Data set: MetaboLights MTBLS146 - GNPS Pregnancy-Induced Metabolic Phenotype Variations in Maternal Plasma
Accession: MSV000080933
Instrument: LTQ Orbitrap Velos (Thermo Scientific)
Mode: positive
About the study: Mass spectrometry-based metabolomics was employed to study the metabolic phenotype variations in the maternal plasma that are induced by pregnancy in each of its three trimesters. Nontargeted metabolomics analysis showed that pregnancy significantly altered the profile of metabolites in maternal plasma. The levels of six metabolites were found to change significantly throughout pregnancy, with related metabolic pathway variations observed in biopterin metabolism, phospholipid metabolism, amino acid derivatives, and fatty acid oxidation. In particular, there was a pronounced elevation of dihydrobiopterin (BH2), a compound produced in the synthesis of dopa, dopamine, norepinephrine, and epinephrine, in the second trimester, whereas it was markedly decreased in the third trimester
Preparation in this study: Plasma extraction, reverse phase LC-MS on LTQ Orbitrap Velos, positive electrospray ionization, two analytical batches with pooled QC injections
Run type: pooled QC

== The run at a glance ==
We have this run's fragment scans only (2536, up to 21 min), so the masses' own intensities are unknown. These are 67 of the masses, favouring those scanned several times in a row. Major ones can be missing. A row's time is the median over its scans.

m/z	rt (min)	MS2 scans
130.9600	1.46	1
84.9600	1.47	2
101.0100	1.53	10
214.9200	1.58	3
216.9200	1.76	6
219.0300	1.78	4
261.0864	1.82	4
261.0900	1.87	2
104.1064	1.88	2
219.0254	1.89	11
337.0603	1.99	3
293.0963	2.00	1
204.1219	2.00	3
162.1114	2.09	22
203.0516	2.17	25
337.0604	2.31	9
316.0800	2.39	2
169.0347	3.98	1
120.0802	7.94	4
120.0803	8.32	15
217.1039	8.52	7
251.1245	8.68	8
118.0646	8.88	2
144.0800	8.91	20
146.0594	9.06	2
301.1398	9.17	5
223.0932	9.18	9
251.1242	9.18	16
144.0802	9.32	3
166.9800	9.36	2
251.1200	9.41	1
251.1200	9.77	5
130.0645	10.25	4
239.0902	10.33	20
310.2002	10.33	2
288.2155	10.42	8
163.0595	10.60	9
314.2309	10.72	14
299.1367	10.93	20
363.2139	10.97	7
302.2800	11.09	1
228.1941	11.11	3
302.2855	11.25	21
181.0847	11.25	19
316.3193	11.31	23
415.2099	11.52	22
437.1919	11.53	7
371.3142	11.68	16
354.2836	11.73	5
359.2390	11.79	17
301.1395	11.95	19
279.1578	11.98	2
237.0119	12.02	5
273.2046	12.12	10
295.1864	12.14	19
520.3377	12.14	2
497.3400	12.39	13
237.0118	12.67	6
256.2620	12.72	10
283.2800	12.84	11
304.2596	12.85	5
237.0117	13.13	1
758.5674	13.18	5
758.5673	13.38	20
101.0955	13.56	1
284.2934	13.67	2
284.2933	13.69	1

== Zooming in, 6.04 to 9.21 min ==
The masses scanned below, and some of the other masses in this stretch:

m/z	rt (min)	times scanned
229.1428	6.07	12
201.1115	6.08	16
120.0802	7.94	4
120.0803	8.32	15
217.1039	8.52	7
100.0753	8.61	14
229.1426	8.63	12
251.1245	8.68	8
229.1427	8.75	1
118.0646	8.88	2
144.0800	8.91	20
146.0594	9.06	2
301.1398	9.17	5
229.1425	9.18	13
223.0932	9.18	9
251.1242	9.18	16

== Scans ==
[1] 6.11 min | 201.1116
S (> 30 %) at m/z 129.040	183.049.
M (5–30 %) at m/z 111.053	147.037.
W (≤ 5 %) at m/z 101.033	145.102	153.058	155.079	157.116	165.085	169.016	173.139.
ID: Ion formula probably C10H17O4+. This scan alone may not settle the call. Some main peaks are unassigned, so the spectrum may be mixed.

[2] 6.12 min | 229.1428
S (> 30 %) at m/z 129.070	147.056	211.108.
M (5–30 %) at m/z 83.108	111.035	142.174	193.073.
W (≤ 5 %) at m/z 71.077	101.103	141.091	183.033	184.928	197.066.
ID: Ion formula probably C12H21O4+. This scan alone may not settle the call. Some main peaks are unassigned, so the spectrum may be mixed.

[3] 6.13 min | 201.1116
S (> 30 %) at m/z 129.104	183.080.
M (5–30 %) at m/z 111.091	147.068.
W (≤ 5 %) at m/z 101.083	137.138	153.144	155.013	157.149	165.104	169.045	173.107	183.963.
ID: Ion formula probably C10H17O4+. This scan alone may not settle the call. Some main peaks are unassigned, so the spectrum may be mixed.

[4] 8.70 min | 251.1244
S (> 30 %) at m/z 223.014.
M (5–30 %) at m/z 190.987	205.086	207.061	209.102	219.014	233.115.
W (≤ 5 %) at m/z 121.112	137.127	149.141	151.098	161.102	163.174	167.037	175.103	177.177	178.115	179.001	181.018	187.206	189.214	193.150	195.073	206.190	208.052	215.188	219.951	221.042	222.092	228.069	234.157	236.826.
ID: Composition C12H20NaO4+; not identified further. Another ion of the same compound would help confirm this. Some main peaks are unassigned, so the spectrum may be mixed.

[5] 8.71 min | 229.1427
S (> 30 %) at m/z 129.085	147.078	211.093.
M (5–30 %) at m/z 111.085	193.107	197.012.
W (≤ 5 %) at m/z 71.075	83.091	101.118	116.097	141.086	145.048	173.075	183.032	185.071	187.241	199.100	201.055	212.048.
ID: Ion formula probably C12H21O4+. This scan alone may not settle the call. Some main peaks are unassigned, so the spectrum may be mixed.

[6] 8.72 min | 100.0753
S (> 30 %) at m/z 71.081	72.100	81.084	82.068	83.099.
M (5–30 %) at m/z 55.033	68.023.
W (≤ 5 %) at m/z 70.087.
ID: Ion formula probably C5H10NO+. This scan alone may not settle the call. Some main peaks are unassigned, so the spectrum may be mixed.

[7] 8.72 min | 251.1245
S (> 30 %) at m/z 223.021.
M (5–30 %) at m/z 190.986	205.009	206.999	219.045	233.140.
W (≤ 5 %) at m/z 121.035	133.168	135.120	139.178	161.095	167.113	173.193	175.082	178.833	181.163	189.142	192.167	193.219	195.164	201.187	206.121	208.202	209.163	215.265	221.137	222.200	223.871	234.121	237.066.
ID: Ion formula probably C12H20NaO4+. Another ion of the same compound would help confirm this. Some main peaks are unassigned, so the spectrum may be mixed.

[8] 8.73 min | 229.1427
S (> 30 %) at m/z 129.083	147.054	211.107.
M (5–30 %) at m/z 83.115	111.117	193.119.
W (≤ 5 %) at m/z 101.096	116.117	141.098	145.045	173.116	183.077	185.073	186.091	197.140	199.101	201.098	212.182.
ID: Ion formula probably C12H21O4+. This scan alone may not settle the call. Some main peaks are unassigned, so the spectrum may be mixed.

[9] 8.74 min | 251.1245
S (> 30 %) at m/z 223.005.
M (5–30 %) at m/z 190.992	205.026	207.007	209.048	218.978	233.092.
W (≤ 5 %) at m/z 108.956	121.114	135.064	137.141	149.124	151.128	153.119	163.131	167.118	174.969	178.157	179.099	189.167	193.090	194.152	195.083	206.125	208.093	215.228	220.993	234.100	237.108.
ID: Ion formula probably C12H20NaO4+. Another ion of the same compound would help confirm this. Some main peaks are unassigned, so the spectrum may be mixed.

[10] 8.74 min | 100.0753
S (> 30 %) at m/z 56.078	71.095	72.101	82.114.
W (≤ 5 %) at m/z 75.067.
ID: Ion formula probably C5H10NO+. Some main peaks are unassigned, so the spectrum may be mixed.

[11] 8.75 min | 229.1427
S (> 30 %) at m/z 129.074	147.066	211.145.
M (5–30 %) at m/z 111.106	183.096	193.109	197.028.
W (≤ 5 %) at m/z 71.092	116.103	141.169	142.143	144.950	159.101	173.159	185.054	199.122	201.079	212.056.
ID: Composition C12H21O4+; not identified further. This scan alone may not settle the call. Some main peaks are unassigned, so the spectrum may be mixed.

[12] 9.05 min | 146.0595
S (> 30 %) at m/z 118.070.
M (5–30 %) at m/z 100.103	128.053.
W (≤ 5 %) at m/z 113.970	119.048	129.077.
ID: Ion formula probably C9H8NO+. This scan alone may not settle the call. Some main peaks are unassigned, so the spectrum may be mixed.

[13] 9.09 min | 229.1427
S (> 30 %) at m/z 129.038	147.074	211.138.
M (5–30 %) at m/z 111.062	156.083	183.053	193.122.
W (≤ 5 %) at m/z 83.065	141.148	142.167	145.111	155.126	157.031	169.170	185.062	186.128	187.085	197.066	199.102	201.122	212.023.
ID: Ion formula probably C12H21O4+. This scan alone may not settle the call. Some main peaks are unassigned, so the spectrum may be mixed.

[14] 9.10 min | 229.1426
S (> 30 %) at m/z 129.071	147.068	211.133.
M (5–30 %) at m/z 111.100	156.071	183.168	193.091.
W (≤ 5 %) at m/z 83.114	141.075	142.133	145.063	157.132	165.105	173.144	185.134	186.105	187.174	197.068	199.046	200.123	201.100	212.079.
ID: Ion formula probably C12H21O4+. This scan alone may not settle the call.
Fragment ions: 129.071 = C10H9+ | 211.133 = C12H19O3+ (loss of H2O)

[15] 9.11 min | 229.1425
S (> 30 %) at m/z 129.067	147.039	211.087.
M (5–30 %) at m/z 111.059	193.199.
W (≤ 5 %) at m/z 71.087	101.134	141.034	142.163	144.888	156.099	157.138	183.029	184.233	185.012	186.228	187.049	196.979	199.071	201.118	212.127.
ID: Ion formula probably C12H21O4+. This scan alone may not settle the call. Some main peaks are unassigned, so the spectrum may be mixed.

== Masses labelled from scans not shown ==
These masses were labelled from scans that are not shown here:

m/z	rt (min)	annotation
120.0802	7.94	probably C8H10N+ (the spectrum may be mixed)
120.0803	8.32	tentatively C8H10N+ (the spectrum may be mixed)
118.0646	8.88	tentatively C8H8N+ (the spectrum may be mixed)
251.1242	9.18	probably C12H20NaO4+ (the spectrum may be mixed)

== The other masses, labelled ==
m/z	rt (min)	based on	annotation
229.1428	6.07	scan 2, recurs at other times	tentatively C12H21O4+ (the spectrum may be mixed) (perhaps background, or a peak's tail)
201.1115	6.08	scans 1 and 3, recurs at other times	tentatively C10H17O4+ (the spectrum may be mixed) (perhaps background, or a peak's tail)
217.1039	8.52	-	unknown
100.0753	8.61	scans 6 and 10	tentatively C5H10NO+ (the spectrum may be mixed)
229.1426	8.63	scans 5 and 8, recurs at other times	tentatively C12H21O4+ (the spectrum may be mixed) (perhaps background, or a peak's tail)
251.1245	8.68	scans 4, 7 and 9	probably C12H20NaO4+ (the spectrum may be mixed)
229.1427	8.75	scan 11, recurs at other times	probably C12H21O4+ (the spectrum may be mixed) (perhaps background, or a peak's tail)
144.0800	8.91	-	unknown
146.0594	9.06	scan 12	tentatively C9H8NO+ (the spectrum may be mixed)
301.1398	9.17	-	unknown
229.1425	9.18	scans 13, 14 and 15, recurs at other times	tentatively C12H21O4+ (the spectrum may be mixed) (perhaps background, or a peak's tail)
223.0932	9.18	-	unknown